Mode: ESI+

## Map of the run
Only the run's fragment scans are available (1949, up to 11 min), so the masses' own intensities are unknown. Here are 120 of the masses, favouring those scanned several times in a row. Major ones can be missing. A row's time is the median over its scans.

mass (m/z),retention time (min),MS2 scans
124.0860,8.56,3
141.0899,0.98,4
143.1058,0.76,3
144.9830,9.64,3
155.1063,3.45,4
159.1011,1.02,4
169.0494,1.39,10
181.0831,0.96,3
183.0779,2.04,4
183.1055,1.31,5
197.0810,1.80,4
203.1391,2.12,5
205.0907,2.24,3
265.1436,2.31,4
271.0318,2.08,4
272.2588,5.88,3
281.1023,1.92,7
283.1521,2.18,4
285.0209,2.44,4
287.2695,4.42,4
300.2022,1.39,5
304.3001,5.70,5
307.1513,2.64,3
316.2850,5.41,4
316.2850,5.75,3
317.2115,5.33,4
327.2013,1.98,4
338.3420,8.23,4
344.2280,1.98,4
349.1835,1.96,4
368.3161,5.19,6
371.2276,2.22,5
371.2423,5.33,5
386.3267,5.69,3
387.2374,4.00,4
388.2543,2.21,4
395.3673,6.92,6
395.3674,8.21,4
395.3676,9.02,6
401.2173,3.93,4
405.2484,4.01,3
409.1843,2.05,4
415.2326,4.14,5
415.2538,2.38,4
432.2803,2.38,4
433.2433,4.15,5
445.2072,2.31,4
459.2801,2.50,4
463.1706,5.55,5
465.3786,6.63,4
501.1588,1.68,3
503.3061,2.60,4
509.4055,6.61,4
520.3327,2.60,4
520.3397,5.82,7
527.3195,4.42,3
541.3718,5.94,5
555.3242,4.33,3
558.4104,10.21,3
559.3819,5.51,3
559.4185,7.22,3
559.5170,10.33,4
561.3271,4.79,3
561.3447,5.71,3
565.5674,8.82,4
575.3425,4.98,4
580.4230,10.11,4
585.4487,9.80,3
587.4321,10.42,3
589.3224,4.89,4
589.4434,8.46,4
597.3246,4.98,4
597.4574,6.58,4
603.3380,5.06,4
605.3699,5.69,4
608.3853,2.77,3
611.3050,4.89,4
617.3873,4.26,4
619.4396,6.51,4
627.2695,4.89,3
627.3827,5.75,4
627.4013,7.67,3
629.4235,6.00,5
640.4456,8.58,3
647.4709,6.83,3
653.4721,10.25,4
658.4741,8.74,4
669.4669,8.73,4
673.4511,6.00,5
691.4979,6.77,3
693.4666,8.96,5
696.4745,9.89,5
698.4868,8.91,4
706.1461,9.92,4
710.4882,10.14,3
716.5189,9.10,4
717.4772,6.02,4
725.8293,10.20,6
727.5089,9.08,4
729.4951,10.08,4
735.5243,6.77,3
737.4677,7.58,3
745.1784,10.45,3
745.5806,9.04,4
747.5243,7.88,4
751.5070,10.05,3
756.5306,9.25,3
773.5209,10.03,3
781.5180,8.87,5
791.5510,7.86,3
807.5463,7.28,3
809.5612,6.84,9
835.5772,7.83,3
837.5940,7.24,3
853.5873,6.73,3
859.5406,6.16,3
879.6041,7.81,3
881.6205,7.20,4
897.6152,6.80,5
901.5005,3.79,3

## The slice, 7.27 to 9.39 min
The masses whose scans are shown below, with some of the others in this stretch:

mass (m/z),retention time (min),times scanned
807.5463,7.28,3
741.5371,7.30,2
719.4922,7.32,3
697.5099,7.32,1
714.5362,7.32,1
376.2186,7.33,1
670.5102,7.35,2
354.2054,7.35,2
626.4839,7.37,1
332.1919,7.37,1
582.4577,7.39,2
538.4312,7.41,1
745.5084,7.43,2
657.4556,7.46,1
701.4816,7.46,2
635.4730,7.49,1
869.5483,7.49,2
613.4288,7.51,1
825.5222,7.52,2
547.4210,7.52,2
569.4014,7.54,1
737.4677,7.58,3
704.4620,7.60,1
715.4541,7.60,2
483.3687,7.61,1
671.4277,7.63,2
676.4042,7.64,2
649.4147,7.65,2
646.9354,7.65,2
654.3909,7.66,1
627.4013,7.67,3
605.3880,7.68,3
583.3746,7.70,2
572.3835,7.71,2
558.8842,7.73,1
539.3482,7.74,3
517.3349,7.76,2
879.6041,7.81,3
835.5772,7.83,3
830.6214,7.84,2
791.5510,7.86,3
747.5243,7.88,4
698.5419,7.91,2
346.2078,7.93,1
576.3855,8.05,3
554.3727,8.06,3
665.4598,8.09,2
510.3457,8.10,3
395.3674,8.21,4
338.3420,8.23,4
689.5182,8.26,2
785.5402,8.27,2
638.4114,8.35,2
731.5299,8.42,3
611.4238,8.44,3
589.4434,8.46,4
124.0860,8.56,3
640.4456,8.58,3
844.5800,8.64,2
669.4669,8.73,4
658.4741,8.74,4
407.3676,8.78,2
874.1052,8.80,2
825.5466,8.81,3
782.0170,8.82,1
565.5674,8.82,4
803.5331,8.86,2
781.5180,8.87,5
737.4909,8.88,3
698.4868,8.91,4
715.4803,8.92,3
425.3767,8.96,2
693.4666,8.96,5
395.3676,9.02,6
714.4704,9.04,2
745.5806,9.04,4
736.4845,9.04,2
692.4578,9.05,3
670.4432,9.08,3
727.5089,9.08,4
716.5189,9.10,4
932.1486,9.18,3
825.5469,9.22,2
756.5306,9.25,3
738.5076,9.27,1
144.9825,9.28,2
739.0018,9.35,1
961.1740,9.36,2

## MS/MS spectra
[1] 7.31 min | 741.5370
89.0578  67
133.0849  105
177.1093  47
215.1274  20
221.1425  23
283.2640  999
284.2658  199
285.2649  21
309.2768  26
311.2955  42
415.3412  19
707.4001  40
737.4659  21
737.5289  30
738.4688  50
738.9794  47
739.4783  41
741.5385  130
Best ion formula, uncertain: C38H77O13+. This scan alone may not settle the call.

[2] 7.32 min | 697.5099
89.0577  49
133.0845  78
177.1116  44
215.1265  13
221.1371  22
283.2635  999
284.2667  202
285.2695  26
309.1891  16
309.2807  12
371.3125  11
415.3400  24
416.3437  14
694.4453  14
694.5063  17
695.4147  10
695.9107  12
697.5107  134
Best ion formula, uncertain: C36H73O12+. This ion alone may not settle the call.
Assigned peaks: 133.0845 C6H13O3+ | 177.1116 C8H17O4+ | 283.2635 C18H35O2+ | 697.5107 C36H73O12+ (precursor)

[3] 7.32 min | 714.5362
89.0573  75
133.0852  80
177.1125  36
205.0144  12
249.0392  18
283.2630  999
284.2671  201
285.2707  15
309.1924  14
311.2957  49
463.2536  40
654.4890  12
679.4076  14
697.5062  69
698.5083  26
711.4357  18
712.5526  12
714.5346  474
Best ion formula, uncertain: C36H76NO12+. This ion alone may not settle the call.
Assigned peaks: 133.0852 C6H13O3+ | 283.2630 C18H35O2+ | 697.5062 C36H73O12+ | 714.5346 C36H76NO12+ (precursor)

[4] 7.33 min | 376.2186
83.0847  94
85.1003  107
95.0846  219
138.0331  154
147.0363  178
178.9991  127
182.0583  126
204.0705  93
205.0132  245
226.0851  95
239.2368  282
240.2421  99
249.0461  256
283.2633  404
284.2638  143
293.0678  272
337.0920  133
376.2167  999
Fragments with one fitting formula: 95.0846 C7H11+, 85.1003 C6H13+, 83.0847 C6H11+. No confident formula. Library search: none.

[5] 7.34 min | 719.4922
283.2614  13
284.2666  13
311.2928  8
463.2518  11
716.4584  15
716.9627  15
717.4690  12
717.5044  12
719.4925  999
Best ion formula, uncertain: C36H72NaO12+. This scan alone may not settle the call.

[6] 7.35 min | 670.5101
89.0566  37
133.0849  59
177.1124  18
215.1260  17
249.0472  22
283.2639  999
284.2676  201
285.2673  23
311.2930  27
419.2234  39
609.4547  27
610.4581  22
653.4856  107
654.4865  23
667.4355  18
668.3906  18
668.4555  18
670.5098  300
Best ion formula, uncertain: C34H72NO11+. This ion alone may not settle the call.

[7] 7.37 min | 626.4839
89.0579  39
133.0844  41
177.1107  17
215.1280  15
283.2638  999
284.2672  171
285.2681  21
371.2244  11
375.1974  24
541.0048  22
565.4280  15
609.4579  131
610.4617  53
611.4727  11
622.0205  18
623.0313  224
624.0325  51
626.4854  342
Best ion formula, uncertain: C32H68NO10+. This ion alone may not settle the call.

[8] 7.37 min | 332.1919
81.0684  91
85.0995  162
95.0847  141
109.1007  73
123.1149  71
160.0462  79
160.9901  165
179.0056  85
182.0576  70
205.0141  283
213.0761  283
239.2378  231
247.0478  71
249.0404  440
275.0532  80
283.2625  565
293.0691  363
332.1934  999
Fragments with one fitting formula: 109.1007 C8H13+, 95.0847 C7H11+. No confident formula. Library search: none.

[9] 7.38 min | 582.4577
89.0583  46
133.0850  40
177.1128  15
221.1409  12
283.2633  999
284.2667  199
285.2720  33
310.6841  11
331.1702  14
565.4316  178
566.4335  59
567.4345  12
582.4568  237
Likely CCCCCCCCCCCCCCCC(=O)OCCOCCOCCOCCOCCOCCOCCO or a close isomer (C30H60O9, [M+NH4]+). Class: Fatty Acyls.
Assigned peaks: 283.2633 C18H35O2+ | 565.4316 C30H61O9+ | 582.4568 C30H64NO9+ (precursor)

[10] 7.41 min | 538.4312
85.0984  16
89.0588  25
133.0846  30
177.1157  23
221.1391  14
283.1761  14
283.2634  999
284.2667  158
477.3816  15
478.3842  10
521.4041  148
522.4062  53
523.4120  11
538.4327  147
Likely CCCCCCCCCCCCCCCC(=O)OCCOCCOCCOCCOCCOCCO or a close isomer (C28H56O8, [M+NH4]+). Class: Fatty Acyls.
Assigned peaks: 283.2634 C18H35O2+ | 521.4041 C28H57O8+ | 538.4327 C28H60NO8+ (precursor)

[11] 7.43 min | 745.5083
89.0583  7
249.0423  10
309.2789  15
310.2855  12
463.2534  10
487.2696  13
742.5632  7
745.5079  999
Best ion formula, uncertain: C38H74NaO12+.
Chance of each structure for C38H74O12 [M+Na]+: CCCCCCCCC=CCCCCCCCC(=O)OCCOCCOCCOCCOCCOCCOCCOCCOCCOCCO (in silico), p=0.22 | not listed, p=0.78
Assigned peaks: 309.2789 C20H37O2+ | 463.2534 C22H39O10+ | 745.5079 C38H74NaO12+ (precursor)

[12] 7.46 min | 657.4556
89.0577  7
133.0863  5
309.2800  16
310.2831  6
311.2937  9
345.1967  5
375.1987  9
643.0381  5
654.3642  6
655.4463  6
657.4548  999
The ion is C34H66NaO10+. This scan alone may not settle the call.

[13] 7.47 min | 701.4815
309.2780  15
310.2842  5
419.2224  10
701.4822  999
Likely CCCCCCCCC=CCCCCCCCC(=O)OCCOCCOCCOCCOCCOCCOCCOCCOCCO or a close isomer (C36H70O11, [M+Na]+).
Assigned peaks: 309.2780 C20H37O2+ | 419.2224 C18H36NaO9+ | 701.4822 C36H70NaO11+ (precursor)

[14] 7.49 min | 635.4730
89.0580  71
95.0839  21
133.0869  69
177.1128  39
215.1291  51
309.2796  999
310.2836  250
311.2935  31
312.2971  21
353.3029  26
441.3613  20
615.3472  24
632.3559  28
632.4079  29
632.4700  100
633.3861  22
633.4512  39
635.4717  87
The ion is C34H67O10+. This scan alone may not settle the call.

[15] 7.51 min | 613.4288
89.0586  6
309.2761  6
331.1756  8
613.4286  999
C32H62NaO9+; most likely C32H62O9 as [M+Na]+. No structure assigned. Class: Fatty Acyls. This scan alone may not settle the call.
Chance of each structure for C32H62O9 [M+Na]+: CCCCCCCCC=CCCCCCCCC(=O)OCCOCCOCCOCCOCCOCCOCCO (in silico), p=0.13 | not listed, p=0.87
Assigned peaks: 309.2761 C18H38NaO2+ | 331.1756 C16H27O7+ | 613.4286 C32H62NaO9+ (precursor)

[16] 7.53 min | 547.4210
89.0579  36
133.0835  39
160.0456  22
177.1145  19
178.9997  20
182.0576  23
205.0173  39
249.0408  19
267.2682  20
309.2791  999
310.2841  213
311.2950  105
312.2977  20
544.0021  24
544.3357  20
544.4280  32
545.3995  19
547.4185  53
Tentatively CCCCCCCCC=CCCCCCCCC(=O)OCCOCCOCCOCCOCCOCCO or a related isomer (C30H58O8, [M+H]+). Class: Fatty Acyls.
Assigned peaks: 309.2791 C20H37O2+ | 547.4185 C30H59O8+ (precursor)

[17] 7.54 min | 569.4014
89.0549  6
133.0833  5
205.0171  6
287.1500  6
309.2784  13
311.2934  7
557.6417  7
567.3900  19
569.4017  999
Elutes with scan 16, and the two masses fit one molecule, C30H58O8, as [M+H]+ there and [M+Na]+ here. That would make the ion C30H58NaO8+.

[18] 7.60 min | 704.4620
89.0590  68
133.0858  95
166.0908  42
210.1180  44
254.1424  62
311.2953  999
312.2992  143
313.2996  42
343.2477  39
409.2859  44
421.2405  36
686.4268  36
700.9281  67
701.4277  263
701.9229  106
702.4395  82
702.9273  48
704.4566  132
Fragments with one fitting formula: 133.0858 C6H13O3+, 89.0590 C4H9O2+. No confident formula. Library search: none.

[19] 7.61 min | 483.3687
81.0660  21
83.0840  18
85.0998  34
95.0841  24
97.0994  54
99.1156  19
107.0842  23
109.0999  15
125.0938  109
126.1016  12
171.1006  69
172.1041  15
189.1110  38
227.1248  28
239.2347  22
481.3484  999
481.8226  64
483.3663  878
Best ion formula, uncertain: C28H51O6+. This scan alone may not settle the call.

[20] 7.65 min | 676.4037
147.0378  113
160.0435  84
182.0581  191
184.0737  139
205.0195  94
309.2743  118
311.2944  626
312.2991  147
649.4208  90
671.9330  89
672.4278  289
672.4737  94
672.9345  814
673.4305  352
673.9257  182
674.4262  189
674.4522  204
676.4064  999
No confident formula. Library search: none.

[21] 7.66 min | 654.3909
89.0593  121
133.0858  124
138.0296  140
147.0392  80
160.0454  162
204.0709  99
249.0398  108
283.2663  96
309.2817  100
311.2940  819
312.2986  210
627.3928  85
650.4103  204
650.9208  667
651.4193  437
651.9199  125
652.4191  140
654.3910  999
Fragments with one fitting formula: 133.0858 C6H13O3+, 89.0593 C4H9O2+. Often a marker: 133.0858 (polyethylene glycol unit); isomers are possible. No confident formula. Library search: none.

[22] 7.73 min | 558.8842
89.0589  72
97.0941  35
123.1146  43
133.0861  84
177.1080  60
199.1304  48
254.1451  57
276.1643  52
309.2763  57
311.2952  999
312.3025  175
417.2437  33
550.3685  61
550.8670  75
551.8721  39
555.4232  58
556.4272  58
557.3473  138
Fragments with one fitting formula: 133.0861 C6H13O3+, 89.0589 C4H9O2+. No confident formula. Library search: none.

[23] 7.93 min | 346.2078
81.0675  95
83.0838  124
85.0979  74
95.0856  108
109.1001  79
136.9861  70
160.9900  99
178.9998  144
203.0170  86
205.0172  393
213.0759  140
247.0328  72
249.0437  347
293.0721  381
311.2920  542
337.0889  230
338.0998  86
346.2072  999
Fragments with one fitting formula: 109.1001 C8H13+, 95.0856 C7H11+. No confident formula. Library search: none.

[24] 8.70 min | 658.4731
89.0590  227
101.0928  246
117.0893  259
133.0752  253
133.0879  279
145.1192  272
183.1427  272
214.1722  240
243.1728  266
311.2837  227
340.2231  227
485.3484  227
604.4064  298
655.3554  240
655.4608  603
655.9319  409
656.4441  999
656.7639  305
Best ion formula, uncertain: C32H68NO12+. The call may need more than this one scan. Some main peaks are unassigned, so the spectrum may be mixed.

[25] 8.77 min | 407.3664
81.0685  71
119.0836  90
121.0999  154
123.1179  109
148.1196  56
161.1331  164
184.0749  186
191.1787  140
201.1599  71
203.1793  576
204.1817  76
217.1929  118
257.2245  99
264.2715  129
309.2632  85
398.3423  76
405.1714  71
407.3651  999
No confident formula. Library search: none.

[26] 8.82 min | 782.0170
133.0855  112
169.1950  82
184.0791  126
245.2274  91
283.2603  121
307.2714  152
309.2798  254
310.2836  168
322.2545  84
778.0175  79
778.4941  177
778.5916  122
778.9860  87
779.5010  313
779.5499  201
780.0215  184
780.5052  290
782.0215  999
Fragments with one fitting formula: 169.1950 C12H25+, 133.0855 C6H13O3+. Often a marker: 133.0855 (polyethylene glycol unit); isomers are possible. No confident formula. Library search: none.

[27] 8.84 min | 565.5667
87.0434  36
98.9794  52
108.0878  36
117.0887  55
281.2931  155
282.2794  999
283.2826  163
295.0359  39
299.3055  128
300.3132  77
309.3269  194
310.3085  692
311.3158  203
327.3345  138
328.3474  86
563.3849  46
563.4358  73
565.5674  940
Likely N-[2-(hexadecanoylamino)ethyl]octadecanamide, CCCCCCCCCCCCCCCCCC(=O)NCCNC(=O)CCCCCCCCCCCCCCC or a close isomer (C36H72N2O2, [M+H]+).
Assigned peaks: 281.2931 C18H37N2+ | 282.2794 C18H36NO+ | 299.3055 C18H39N2O+ | 309.3269 C20H41N2+ | 310.3085 C20H40NO+ | 327.3345 C20H43N2O+ | 565.5674 C36H73N2O2+ (precursor)

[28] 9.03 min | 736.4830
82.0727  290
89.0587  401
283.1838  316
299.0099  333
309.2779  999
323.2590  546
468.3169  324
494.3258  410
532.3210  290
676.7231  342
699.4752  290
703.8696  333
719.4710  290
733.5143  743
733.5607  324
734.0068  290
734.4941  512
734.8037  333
Fragments with one fitting formula: 89.0587 C4H9O2+. Often a marker: 89.0587 (polyethylene glycol unit); isomers are possible. No confident formula. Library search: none.

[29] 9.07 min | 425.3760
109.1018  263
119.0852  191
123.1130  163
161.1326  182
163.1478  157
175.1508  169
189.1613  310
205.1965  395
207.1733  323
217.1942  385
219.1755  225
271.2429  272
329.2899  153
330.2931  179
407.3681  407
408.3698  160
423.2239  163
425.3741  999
Best ion formula, uncertain: C30H49O+.

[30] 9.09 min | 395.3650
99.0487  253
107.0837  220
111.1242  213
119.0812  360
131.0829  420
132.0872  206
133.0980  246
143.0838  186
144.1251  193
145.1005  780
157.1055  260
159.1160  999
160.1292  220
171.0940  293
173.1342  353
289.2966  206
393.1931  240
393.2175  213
Fragments with one fitting formula: 159.1160 C12H15+, 145.1005 C11H13+, 119.0812 C4H11N2O2+. No confident formula. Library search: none.

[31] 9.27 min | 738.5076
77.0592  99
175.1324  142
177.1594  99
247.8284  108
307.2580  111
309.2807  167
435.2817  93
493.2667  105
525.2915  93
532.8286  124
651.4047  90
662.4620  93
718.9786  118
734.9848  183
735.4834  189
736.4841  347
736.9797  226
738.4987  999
Fragments with one fitting formula: 77.0592 C3H9O2+. No confident formula. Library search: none.

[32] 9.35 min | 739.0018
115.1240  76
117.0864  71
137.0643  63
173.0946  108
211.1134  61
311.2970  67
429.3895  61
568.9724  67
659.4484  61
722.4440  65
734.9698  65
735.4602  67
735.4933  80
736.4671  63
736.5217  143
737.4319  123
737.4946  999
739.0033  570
No confident formula. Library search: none.

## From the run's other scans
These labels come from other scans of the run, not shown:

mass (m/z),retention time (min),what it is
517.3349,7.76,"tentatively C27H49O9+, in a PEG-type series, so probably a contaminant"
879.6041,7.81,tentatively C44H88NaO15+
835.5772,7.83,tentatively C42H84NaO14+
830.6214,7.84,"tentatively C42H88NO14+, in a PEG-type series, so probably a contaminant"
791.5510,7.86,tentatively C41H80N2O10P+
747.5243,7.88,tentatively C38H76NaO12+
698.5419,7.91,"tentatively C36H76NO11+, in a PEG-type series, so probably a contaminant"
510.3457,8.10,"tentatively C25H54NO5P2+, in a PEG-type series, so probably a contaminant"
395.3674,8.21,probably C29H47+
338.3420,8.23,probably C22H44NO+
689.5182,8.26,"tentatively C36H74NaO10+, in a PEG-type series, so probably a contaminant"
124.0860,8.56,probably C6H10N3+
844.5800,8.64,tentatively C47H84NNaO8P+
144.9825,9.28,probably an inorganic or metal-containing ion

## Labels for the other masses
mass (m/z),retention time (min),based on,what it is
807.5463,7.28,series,"likely a PEG-type polymer or detergent, in a series 44.026 Da apart in neutral mass"
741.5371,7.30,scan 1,tentatively C38H77O13+
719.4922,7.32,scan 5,"tentatively C36H72NaO12+, in a PEG-type series, so probably a contaminant"
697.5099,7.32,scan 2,tentatively C36H73O12+
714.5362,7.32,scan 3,"tentatively C36H76NO12+, in a PEG-type series, so probably a contaminant"
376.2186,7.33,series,"likely a PEG-type polymer or detergent, in a series 44.026 Da apart in neutral mass"
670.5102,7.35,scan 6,"tentatively C34H72NO11+, in a PEG-type series, so probably a contaminant"
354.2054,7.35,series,"likely a PEG-type polymer or detergent, in a series 44.026 Da apart in neutral mass"
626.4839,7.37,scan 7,"tentatively C32H68NO10+, in a PEG-type series, so probably a contaminant"
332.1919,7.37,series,"likely a PEG-type polymer or detergent, in a series 44.026 Da apart in neutral mass"
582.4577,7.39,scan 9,"likely CCCCCCCCCCCCCCCC(=O)OCCOCCOCCOCCOCCOCCOCCO or an isomer, C30H60O9 [M+NH4]+, usually a lab contaminant"
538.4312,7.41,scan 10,"likely CCCCCCCCCCCCCCCC(=O)OCCOCCOCCOCCOCCOCCO or an isomer, C28H56O8 [M+NH4]+, usually a lab contaminant"
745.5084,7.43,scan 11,tentatively C38H74NaO12+
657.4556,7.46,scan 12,probably C34H66NaO10+
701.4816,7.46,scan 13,"likely CCCCCCCCC=CCCCCCCCC(=O)OCCOCCOCCOCCOCCOCCOCCOCCOCCO or an isomer, C36H70O11 [M+Na]+, usually a lab contaminant"
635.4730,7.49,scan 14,probably C34H67O10+
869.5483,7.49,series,"likely a PEG-type polymer or detergent, in a series 44.026 Da apart in neutral mass"
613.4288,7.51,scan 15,probably C32H62O9 [M+Na]+
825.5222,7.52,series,"likely a PEG-type polymer or detergent, in a series 44.026 Da apart in neutral mass"
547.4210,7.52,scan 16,"tentatively CCCCCCCCC=CCCCCCCCC(=O)OCCOCCOCCOCCOCCOCCO or an isomer, C30H58O8 [M+H]+, usually a lab contaminant"
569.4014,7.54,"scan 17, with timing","probably [M+Na]+ of the molecule that gives 547.4210 (tentatively CCCCCCCCC=CCCCCCCCC(=O)OCCOCCOCCOCCOCCOCCO or an isomer), usually a lab contaminant"
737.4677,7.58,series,"likely a PEG-type polymer or detergent, in a series 44.026 Da apart in neutral mass"
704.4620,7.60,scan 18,unlabelled
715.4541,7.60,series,"likely a PEG-type polymer or detergent, in a series 44.026 Da apart in neutral mass"
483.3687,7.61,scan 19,tentatively C28H51O6+
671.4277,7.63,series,"likely a PEG-type polymer or detergent, in a series 44.026 Da apart in neutral mass"
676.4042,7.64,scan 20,unlabelled
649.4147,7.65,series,"likely a PEG-type polymer or detergent, in a series 44.026 Da apart in neutral mass"
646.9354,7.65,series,"likely a PEG-type polymer or detergent, in a series 44.026 Da apart in neutral mass"
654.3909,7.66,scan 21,unlabelled
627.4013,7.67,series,"likely a PEG-type polymer or detergent, in a series 44.026 Da apart in neutral mass"
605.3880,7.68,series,"likely a PEG-type polymer or detergent, in a series 44.026 Da apart in neutral mass"
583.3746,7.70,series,"likely a PEG-type polymer or detergent, in a series 44.026 Da apart in neutral mass"
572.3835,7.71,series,"likely a PEG-type polymer or detergent, in a series 44.026 Da apart in neutral mass"
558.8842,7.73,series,"likely a PEG-type polymer or detergent, in a series 44.026 Da apart in neutral mass"
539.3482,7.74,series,"likely a PEG-type polymer or detergent, in a series 44.026 Da apart in neutral mass"
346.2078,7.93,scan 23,unlabelled
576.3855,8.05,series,"likely a PEG-type polymer or detergent, in a series 44.026 Da apart in neutral mass"
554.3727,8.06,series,"likely a PEG-type polymer or detergent, in a series 44.026 Da apart in neutral mass"
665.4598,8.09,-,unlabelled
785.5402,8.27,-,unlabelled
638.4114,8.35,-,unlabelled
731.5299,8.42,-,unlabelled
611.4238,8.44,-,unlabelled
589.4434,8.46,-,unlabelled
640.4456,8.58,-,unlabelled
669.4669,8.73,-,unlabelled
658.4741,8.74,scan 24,tentatively C32H68NO12+ (the spectrum may be mixed)
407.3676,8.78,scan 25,unlabelled
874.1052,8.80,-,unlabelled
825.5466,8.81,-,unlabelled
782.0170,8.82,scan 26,unlabelled
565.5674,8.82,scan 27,"likely N-[2-(hexadecanoylamino)ethyl]octadecanamide or an isomer, C36H72N2O2 [M+H]+, usually a lab contaminant"
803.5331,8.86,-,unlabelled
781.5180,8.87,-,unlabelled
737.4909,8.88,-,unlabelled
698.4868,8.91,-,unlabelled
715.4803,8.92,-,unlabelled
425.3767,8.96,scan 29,tentatively C30H49O+
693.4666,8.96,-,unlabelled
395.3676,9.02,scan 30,unlabelled
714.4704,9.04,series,"likely a PEG-type polymer or detergent, in a series 44.026 Da apart in neutral mass"
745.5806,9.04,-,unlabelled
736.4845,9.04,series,"likely a PEG-type polymer or detergent, in a series 44.026 Da apart in neutral mass"
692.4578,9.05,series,"likely a PEG-type polymer or detergent, in a series 44.026 Da apart in neutral mass"
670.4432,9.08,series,"likely a PEG-type polymer or detergent, in a series 44.026 Da apart in neutral mass"
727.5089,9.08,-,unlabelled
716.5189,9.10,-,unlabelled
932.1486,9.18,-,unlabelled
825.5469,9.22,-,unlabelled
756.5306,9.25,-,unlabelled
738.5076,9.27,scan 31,unlabelled
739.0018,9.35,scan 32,unlabelled
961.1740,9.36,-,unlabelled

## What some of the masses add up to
- At 7.52 min, 2 masses probably come from one molecule, tentatively CCCCCCCCC=CCCCCCCCC(=O)OCCOCCOCCOCCOCCOCCO or an isomer (C30H58O8), usually a lab contaminant: 547.4210 [M+H]+ and 569.4014 [M+Na]+.